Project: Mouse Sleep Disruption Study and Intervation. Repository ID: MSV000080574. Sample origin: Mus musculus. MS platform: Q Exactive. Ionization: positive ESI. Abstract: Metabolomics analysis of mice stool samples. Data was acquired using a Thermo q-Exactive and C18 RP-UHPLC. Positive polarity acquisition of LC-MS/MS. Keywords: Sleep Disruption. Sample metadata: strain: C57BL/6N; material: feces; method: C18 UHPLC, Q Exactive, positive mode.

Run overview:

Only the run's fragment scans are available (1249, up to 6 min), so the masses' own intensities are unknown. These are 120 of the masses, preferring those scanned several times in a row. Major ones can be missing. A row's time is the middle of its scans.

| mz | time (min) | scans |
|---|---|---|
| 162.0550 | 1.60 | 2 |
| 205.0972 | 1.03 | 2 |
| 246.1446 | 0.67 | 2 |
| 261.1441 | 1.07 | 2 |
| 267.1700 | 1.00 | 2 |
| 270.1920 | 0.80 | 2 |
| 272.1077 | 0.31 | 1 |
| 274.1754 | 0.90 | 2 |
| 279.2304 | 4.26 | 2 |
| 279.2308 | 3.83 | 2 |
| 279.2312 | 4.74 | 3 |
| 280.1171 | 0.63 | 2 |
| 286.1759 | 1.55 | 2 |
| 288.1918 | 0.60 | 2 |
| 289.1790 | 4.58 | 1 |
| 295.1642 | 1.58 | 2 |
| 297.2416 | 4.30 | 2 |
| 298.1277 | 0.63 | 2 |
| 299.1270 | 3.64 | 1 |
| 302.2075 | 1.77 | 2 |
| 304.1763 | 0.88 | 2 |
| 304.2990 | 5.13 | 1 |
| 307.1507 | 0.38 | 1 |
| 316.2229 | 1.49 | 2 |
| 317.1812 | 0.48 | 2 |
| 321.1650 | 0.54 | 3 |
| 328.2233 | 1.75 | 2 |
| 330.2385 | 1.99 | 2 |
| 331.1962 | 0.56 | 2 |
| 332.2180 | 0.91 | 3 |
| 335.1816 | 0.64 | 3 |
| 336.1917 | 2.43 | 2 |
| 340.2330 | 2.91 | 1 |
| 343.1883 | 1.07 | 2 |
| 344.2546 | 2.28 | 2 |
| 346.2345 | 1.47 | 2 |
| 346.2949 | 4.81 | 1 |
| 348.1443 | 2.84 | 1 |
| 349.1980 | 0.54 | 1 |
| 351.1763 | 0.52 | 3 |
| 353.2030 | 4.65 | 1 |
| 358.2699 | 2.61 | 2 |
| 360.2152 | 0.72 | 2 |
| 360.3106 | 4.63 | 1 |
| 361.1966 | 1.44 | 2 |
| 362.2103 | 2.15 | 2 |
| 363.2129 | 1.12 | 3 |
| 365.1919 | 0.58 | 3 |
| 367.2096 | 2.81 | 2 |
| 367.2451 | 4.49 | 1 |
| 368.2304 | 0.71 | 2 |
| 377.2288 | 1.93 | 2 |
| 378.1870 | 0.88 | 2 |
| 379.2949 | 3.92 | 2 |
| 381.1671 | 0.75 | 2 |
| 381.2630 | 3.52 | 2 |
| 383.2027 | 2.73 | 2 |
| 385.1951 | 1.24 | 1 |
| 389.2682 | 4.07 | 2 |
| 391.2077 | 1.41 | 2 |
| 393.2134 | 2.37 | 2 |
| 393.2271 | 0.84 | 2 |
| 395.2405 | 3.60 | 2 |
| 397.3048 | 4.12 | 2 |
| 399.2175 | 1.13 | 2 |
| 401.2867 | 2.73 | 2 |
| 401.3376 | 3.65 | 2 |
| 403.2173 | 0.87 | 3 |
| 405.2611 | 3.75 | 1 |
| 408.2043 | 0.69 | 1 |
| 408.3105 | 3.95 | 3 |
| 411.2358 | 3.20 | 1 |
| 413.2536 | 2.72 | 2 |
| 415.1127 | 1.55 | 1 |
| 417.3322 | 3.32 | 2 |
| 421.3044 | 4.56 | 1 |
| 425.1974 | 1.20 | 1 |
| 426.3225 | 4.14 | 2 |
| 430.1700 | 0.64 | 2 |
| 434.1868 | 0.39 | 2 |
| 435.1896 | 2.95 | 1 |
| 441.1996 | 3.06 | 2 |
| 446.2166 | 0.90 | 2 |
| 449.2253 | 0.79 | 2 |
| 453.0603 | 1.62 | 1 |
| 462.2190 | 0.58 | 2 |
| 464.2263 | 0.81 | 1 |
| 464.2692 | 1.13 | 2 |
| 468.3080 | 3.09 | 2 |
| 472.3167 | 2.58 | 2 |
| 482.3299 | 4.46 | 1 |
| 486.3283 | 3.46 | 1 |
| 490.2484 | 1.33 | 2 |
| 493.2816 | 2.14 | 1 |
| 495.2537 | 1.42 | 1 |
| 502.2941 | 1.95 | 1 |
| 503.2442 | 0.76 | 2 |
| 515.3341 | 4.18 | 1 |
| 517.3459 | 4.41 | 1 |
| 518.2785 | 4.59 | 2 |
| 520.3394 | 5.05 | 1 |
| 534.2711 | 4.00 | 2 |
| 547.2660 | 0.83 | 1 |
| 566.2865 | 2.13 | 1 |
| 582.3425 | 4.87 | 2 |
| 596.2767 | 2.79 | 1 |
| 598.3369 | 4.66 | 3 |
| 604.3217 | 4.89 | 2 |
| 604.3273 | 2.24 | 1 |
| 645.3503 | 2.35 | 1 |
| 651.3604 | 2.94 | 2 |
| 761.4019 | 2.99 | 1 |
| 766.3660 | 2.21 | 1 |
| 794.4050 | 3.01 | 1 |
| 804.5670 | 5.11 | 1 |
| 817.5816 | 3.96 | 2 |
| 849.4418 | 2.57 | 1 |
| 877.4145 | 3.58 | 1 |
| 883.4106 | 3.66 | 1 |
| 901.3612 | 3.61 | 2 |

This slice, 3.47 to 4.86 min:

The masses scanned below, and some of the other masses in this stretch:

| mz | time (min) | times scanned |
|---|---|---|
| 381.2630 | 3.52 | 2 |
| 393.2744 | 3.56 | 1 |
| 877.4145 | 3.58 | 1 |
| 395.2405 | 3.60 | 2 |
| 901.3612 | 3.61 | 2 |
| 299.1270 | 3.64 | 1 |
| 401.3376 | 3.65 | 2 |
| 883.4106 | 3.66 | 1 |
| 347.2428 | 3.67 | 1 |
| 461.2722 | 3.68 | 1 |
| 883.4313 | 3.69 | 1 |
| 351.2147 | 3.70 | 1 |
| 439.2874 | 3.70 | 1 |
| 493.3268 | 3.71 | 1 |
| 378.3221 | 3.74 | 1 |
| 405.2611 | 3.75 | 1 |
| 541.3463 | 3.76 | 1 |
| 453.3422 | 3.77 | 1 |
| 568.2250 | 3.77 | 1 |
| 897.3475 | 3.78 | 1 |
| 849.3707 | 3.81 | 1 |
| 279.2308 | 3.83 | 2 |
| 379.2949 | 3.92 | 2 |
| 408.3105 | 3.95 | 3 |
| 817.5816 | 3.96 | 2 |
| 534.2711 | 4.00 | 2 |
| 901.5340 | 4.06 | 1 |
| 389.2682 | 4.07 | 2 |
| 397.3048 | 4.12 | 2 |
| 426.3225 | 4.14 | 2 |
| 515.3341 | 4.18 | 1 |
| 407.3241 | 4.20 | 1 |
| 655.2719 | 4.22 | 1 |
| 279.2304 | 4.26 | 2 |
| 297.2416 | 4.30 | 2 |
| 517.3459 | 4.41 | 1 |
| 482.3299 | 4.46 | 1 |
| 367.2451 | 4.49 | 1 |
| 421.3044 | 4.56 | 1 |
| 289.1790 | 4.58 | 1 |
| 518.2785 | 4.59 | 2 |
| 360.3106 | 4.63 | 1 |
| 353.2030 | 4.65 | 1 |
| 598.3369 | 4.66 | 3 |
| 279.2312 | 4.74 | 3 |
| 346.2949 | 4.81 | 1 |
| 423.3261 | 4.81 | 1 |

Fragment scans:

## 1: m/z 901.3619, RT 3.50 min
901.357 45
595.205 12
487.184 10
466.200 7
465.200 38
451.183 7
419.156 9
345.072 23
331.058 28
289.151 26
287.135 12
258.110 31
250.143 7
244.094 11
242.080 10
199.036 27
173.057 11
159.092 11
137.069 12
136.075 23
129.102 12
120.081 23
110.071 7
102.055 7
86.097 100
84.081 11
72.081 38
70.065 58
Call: Low-mass fragments fit 102.055 C4H8NO2+, 86.097 C5H12N+, 84.081 C5H10N+, 72.081 C4H10N+, 70.065 C4H8N+. Possible markers: 86.097 (leucine or isoleucine immonium), 70.065 (proline immonium). Formula: undetermined. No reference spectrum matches.

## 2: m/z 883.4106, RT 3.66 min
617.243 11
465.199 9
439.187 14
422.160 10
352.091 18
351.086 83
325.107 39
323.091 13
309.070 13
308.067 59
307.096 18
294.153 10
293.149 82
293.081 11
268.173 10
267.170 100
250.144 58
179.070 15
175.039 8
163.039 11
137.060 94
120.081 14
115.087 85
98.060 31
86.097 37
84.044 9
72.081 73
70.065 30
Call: Low-mass fragments fit 115.087 C5H11N2O+, 86.097 C5H12N+, 84.044 C4H6NO+, 72.081 C4H10N+, 70.065 C4H8N+. Possible markers: 86.097 (leucine or isoleucine immonium), 70.065 (proline immonium). Formula: undetermined. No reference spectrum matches.

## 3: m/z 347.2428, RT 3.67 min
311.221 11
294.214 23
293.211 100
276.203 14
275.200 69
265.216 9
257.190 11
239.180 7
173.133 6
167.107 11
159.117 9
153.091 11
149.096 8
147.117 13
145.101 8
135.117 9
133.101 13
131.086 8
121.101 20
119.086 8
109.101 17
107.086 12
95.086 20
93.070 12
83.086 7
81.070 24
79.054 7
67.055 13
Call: Likely formula C18H34O6 ([M+H]+, ion C18H35O6+). Class: Fatty Acyls.
Peak formulas, by exact mass: 311.221 C18H31O4+ (2 H2O lost) | 293.211 C18H29O3+ (3 H2O lost) | 275.200 C18H27O2+ | 265.216 C17H29O2+ | 257.190 C18H25O+ | 173.133 C13H17+ | 167.107 C10H15O2+ | 159.117 C12H15+ | 153.091 C9H13O2+ | 149.096 C10H13O+ | 147.117 C11H15+ | 145.101 C11H13+ | 135.117 C10H15+ | 133.101 C10H13+ | 131.086 C10H11+ | 121.101 C9H13+ | 119.086 C9H11+ | 109.101 C8H13+ | 107.086 C8H11+ | 95.086 C7H11+ | 93.070 C7H9+ | 83.086 C6H11+ | 81.070 C6H9+ | 79.054 C6H7+ | 67.055 C5H7+

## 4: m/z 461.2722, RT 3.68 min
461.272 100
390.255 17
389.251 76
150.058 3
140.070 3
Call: [M+Na]+ of C21H42O9; a weak lead is CCCCCCOCCOCCOCCOCCOCCOCCOCCC(=O)O or something close to it. Class: Carboxylic acids and derivatives.
Possible structures for C21H42O9 [M+Na]+ (probability): 0.38 CCCCCCOCCOCCOCCOCCOCCOCCOCCC(=O)O | 0.17 CC(O)COC(C)COC(C)COC(C)COC(C)COC(C)COCCC(=O)O | 0.03 CC(O)COC(C)COC(C)COC(C)COC(C)COC(C)COC(C)C(=O)O (in silico) | 0.42 not listed

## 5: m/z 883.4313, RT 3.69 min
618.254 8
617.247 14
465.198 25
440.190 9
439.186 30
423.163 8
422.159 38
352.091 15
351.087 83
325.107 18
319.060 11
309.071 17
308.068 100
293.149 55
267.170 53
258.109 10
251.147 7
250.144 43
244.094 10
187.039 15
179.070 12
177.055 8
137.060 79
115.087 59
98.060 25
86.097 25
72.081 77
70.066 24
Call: Low-mass fragments fit 115.087 C5H11N2O+, 86.097 C5H12N+, 72.081 C4H10N+, 70.066 C4H8N+. Possible markers: 86.097 (leucine or isoleucine immonium), 70.066 (proline immonium). Formula: undetermined. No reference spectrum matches.

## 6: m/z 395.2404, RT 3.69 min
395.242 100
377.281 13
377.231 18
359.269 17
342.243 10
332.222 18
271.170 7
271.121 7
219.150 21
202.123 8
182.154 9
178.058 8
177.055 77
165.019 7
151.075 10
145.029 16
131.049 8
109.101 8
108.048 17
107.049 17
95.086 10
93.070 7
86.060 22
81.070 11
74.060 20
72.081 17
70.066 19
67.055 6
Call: Neutral losses: H2O to 377.231. Low-mass fragments fit 109.101 C8H13+, 95.086 C7H11+, 93.070 C7H9+, 86.060 C4H8NO+, 81.070 C6H9+, 74.060 C3H8NO+, 72.081 C4H10N+, 70.066 C4H8N+, 67.055 C5H7+. Possible markers: 70.066 (proline immonium). Formula: undetermined. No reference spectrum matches.

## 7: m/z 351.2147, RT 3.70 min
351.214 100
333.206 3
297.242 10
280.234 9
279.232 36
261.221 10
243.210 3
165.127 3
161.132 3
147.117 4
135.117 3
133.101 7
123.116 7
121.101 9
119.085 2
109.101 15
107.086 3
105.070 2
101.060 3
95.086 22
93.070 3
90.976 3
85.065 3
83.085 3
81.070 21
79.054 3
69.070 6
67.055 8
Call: Likely formula C18H32O5 ([M+Na]+, ion C18H32NaO5+). This scan alone may not settle the call.
Peak formulas, by exact mass: 351.214 C18H32NaO5+ precursor | 165.127 C11H17O+ (C7H15NaO4 lost) | 161.132 C12H17+ | 147.117 C11H15+ | 135.117 C10H15+ | 133.101 C10H13+ | 123.116 C9H15+ | 121.101 C9H13+ | 119.085 C9H11+ | 109.101 C8H13+ | 107.086 C8H11+ | 105.070 C8H9+ | 101.060 C5H9O2+ | 95.086 C7H11+ | 93.070 C7H9+ | 85.065 C5H9O+ | 83.085 C6H11+ | 81.070 C6H9+ | 79.054 C6H7+ | 69.070 C5H9+ | 67.055 C5H7+

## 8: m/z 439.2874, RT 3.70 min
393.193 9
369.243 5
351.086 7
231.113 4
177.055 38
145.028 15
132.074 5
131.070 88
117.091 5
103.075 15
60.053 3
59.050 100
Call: Elutes with scan 4, and together they fit one molecule, C21H42O9, as [M+Na]+ there and [M+H]+ here. So this ion is probably C21H43O9+.
Possible structures for C21H42O9 [M+H]+ (probability): 0.15 CC(O)COC(C)COC(C)COC(C)COC(C)COC(C)COC(C)C(=O)O (in silico) | 0.09 CC(O)COC(C)COC(C)COC(C)COC(C)COC(C)COCCC(=O)O | 0.76 not listed
Peak formulas, by exact mass: 177.055 C10H9O3+ | 145.028 C9H5O2+ | 131.070 C6H11O3+ | 117.091 C6H13O2+ | 103.075 C5H11O2+ | 59.050 C3H7O+

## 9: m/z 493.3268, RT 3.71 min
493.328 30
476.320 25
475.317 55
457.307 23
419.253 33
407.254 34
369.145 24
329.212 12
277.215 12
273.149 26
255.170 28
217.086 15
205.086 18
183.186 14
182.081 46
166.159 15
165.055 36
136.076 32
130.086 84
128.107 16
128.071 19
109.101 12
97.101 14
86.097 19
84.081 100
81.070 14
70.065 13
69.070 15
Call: Likely formula C27H44N2O6 ([M+H]+, ion C27H45N2O6+).
Peak formulas, by exact mass: 493.328 C27H45N2O6+ precursor | 475.317 C27H43N2O5+ (H2O lost) | 457.307 C27H41N2O4+ (2 H2O lost) | 419.253 C23H35N2O5+ (C4H10O lost) | 407.254 C22H35N2O5+ (C5H10O lost) | 329.212 C21H29O3+ (C6H16N2O3 lost) | 277.215 C18H29O2+ | 273.149 C17H21O3+ | 255.170 C13H23N2O3+ | 217.086 C13H13O3+ | 205.086 C12H13O3+ | 183.186 C11H23N2+ | 182.081 C9H12NO3+ | 166.159 C11H20N+ | 165.055 C9H9O3+ | 136.076 C8H10NO+ | 130.086 C6H12NO2+ | 128.107 C7H14NO+ | 128.071 C6H10NO2+ | 109.101 C8H13+ | 97.101 C7H13+ | 86.097 C5H12N+ | 84.081 C5H10N+ | 81.070 C6H9+ | 70.065 C4H8N+ | 69.070 C5H9+

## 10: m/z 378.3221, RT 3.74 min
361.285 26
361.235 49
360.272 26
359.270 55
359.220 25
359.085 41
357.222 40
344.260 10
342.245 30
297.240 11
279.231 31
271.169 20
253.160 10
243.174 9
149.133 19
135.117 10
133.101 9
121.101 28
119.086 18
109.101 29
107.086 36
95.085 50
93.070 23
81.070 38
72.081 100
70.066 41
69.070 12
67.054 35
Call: Best ion formula, uncertain: C20H44NO5+. This scan alone may not settle the call.
Peak formulas, by exact mass: 297.240 C18H33O3+ | 279.231 C18H31O2+ | 149.133 C11H17+ | 135.117 C10H15+ | 133.101 C10H13+ | 121.101 C9H13+ | 119.086 C9H11+ | 109.101 C8H13+ | 107.086 C8H11+ | 95.085 C7H11+ | 93.070 C7H9+ | 81.070 C6H9+ | 69.070 C5H9+ | 67.054 C5H7+

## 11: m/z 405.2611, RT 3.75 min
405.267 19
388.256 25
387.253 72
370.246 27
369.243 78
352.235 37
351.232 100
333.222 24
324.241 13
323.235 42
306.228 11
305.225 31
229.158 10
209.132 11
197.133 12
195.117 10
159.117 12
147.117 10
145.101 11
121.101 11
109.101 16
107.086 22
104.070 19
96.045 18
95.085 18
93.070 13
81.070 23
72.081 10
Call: Likely formula C24H36O5 ([M+H]+, ion C24H37O5+). Class: Steroids and steroid derivatives.
Possible structures for C24H36O5 [M+H]+ (probability): 0.19 7beta-hydroxy-3,12-dioxo-5beta-cholan-24-oate, CC(CCC(=O)O)C1CCC2C3C(O)CC4CC(=O)CCC4(C)C3CC(=O)C12C | 0.05 3alpha-Hydroxy-1,7-dioxo-5beta-cholan-24-oic Acid, CC(CCC(=O)O)C1CCC2C3C(=O)CC4CC(O)CC(=O)C4(C)C3CCC12C | 0.05 6,7-diketolithocholic acid, CC(CCC(=O)O)C1CCC2C3C(=O)C(=O)C4CC(O)CCC4(C)C3CCC12C | 0.03 2beta,3beta-Dihydroxy-6-oxo-5alpha-chol-7-en-24-oic acid, CC(CCC(=O)O)C1CCC2C3=CC(=O)C4CC(O)C(O)CC4(C)C3CCC21C | 0.68 not listed
Peak formulas, by exact mass: 405.267 C24H37O5+ precursor | 387.253 C24H35O4+ (H2O lost) | 369.243 C24H33O3+ (2 H2O lost) | 351.232 C24H31O2+ (3 H2O lost) | 333.222 C24H29O+ | 323.235 C23H31O+ | 305.225 C23H29+ | 229.158 C16H21O+ (C8H16O4 lost) | 209.132 C16H17+ | 197.133 C15H17+ | 195.117 C15H15+ | 159.117 C12H15+ | 147.117 C11H15+ | 145.101 C11H13+ | 121.101 C9H13+ | 109.101 C8H13+ | 107.086 C8H11+ | 95.085 C7H11+ | 93.070 C7H9+ | 81.070 C6H9+

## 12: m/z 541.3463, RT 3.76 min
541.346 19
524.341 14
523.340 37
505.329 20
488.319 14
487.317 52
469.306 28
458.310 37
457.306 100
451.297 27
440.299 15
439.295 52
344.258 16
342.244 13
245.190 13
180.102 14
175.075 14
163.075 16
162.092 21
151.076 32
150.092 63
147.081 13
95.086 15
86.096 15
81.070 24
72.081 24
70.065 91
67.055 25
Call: Best ion formula, uncertain: C28H49N2O8+.
Peak formulas, by exact mass: 541.346 C28H49N2O8+ precursor | 523.340 C28H47N2O7+ (H2O lost) | 505.329 C28H45N2O6+ (2 H2O lost) | 487.317 C28H43N2O5+ (3 H2O lost) | 469.306 C28H41N2O4+ | 457.306 C27H41N2O4+ | 451.297 C28H39N2O3+ | 439.295 C27H39N2O3+ | 344.258 C22H34NO2+ (C6H15NO6 lost) | 245.190 C17H25O+ | 180.102 C10H14NO2+ | 175.075 C11H11O2+ | 163.075 C10H11O2+ | 162.092 C10H12NO+ | 151.076 C9H11O2+ | 150.092 C9H12NO+ | 147.081 C10H11O+ | 95.086 C7H11+ | 86.096 C5H12N+ | 81.070 C6H9+ | 72.081 C4H10N+ | 70.065 C4H8N+ | 67.055 C5H7+

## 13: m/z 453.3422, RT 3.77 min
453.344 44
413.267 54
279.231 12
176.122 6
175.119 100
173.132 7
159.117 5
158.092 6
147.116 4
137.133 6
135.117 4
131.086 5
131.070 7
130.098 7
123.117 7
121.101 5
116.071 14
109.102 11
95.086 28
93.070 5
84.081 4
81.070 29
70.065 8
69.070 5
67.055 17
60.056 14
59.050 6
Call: Best ion formula, uncertain: C24H45N4O4+. The call may need more than this one scan.
Peak formulas, by exact mass: 453.344 C24H45N4O4+ precursor | 279.231 C18H31O2+ (C6H14N4O2 lost) | 175.119 C6H15N4O2+ | 173.132 C13H17+ | 159.117 C12H15+ | 158.092 C6H12N3O2+ | 147.116 C11H15+ | 137.133 C10H17+ | 135.117 C10H15+ | 131.086 C10H11+ | 131.070 C6H11O3+ | 130.098 C5H12N3O+ | 123.117 C9H15+ | 121.101 C9H13+ | 116.071 C5H10NO2+ | 109.102 C8H13+ | 95.086 C7H11+ | 93.070 C7H9+ | 81.070 C6H9+ | 70.065 C4H8N+ | 69.070 C5H9+ | 67.055 C5H7+ | 59.050 C3H7O+

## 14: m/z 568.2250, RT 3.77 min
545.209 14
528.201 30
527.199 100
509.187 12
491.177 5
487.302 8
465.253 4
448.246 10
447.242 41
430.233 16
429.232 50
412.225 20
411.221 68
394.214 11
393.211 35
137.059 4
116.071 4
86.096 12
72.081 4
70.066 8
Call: Low-mass fragments fit 86.096 C5H12N+, 70.066 C4H8N+. Formula: undetermined. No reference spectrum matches.

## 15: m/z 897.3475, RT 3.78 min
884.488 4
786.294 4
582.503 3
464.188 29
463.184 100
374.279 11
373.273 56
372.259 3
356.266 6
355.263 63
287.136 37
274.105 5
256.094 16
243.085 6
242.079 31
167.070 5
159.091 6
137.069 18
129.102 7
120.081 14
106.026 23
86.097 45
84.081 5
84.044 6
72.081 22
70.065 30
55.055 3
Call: Low-mass fragments fit 159.091 C10H11N2+, 86.097 C5H12N+, 84.081 C5H10N+, 84.044 C4H6NO+, 72.081 C4H10N+, 70.065 C4H8N+. Possible markers: 86.097 (leucine or isoleucine immonium), 70.065 (proline immonium). Formula: undetermined. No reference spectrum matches.

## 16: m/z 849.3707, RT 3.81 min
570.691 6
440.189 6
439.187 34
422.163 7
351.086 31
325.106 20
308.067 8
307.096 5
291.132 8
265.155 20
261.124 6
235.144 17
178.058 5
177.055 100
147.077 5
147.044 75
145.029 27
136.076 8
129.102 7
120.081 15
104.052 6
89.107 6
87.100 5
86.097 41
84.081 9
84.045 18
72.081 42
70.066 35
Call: Best ion formula, uncertain: C47H53N4O11+.
Peak formulas, by exact mass: 439.187 C24H27N2O6+ | 308.067 C16H10N3O4+ | 307.096 C19H15O4+ | 291.132 C15H19N2O4+ | 265.155 C14H21N2O3+ | 261.124 C14H17N2O3+ | 235.144 C13H19N2O2+ | 177.055 C10H9O3+ | 147.077 C5H11N2O3+ | 147.044 C9H7O2+ | 145.029 C9H5O2+ | 136.076 C8H10NO+ | 89.107 C4H13N2+ | 86.097 C5H12N+ | 84.081 C5H10N+ | 84.045 C4H6NO+ | 72.081 C4H10N+ | 70.066 C4H8N+

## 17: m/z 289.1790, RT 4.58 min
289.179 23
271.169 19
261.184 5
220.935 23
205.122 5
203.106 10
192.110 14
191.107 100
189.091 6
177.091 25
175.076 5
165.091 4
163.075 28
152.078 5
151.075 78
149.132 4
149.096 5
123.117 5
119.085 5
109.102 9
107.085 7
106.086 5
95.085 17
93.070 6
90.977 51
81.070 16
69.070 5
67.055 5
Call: Likely formula C18H24O3 ([M+H]+, ion C18H25O3+).
Peak formulas, by exact mass: 289.179 C18H25O3+ precursor | 271.169 C18H23O2+ (H2O lost) | 261.184 C17H25O2+ (CO lost) | 205.122 C13H17O2+ (C5H8O lost) | 203.106 C13H15O2+ (C5H10O lost) | 191.107 C12H15O2+ (C6H10O lost) | 189.091 C12H13O2+ (C6H12O lost) | 177.091 C11H13O2+ (C7H12O lost) | 175.076 C11H11O2+ (C7H14O lost) | 165.091 C10H13O2+ (C8H12O lost) | 163.075 C10H11O2+ (C8H14O lost) | 151.075 C9H11O2+ (C9H14O lost) | 149.132 C11H17+ (C7H8O3 lost) | 149.096 C10H13O+ (C8H12O2 lost) | 123.117 C9H15+ (C9H10O3 lost) | 119.085 C9H11+ (C9H14O3 lost) | 109.102 C8H13+ (C10H12O3 lost) | 107.085 C8H11+ (C10H14O3 lost) | 95.085 C7H11+ (C11H14O3 lost) | 93.070 C7H9+ (C11H16O3 lost) | 81.070 C6H9+ | 69.070 C5H9+ | 67.055 C5H7+

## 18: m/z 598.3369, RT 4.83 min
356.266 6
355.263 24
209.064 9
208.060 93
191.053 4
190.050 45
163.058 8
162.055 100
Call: Formula: undetermined. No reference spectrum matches. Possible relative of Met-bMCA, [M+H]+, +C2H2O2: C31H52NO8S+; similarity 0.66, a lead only.

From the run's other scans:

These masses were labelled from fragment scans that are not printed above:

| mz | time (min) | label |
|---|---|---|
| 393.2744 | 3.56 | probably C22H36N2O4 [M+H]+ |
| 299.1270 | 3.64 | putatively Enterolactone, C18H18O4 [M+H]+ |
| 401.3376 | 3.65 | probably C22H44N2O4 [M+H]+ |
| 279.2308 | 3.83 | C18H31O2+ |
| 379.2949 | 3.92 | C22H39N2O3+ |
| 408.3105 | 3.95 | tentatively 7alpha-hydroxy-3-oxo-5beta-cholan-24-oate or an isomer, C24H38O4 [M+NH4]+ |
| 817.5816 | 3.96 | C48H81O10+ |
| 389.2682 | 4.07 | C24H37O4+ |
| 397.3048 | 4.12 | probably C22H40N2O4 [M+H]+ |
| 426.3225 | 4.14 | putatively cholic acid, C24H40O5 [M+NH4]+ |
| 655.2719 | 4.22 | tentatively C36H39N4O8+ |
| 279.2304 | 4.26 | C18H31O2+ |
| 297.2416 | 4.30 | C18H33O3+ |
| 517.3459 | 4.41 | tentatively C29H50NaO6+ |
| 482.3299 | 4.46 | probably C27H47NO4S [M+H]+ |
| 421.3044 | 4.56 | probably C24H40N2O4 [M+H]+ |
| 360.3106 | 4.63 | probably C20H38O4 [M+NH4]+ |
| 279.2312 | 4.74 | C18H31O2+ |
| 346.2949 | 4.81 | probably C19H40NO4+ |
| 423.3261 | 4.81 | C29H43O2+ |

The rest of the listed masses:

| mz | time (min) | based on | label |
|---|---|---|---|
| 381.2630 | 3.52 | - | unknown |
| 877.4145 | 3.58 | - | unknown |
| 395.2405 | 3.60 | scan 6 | unknown |
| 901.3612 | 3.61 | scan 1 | unknown |
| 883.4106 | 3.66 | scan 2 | unknown |
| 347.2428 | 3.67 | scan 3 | probably C18H34O6 [M+H]+ |
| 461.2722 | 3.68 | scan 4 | tentatively CCCCCCOCCOCCOCCOCCOCCOCCOCCC(=O)O or an isomer, C21H42O9 [M+Na]+, usually a lab contaminant |
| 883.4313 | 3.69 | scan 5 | unknown |
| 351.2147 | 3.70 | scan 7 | probably C18H32O5 [M+Na]+ |
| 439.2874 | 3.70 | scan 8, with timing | probably [M+H]+ of the molecule that gives 461.2722 (tentatively CCCCCCOCCOCCOCCOCCOCCOCCOCCC(=O)O or an isomer), usually a lab contaminant |
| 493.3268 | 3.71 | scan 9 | probably C27H44N2O6 [M+H]+ |
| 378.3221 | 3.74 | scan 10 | tentatively C20H44NO5+ |
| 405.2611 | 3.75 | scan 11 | probably C24H36O5 [M+H]+ |
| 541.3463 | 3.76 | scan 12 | tentatively C28H49N2O8+ |
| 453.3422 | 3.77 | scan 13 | tentatively C24H45N4O4+ |
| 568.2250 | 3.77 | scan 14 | unknown |
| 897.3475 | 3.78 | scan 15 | unknown |
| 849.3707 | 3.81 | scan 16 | tentatively C47H53N4O11+ |
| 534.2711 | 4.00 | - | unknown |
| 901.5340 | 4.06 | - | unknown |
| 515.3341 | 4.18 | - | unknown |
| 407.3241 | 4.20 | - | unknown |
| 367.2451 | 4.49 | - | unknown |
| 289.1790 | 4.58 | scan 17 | probably C18H24O3 [M+H]+ |
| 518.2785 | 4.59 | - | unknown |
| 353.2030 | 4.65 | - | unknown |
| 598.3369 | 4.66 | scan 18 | unknown |

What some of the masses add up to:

- At 3.68 min, 2 masses probably come from one molecule, tentatively CCCCCCOCCOCCOCCOCCOCCOCCOCCC(=O)O or an isomer (C21H42O9), usually a lab contaminant: 461.2722 [M+Na]+ and 439.2874 [M+H]+.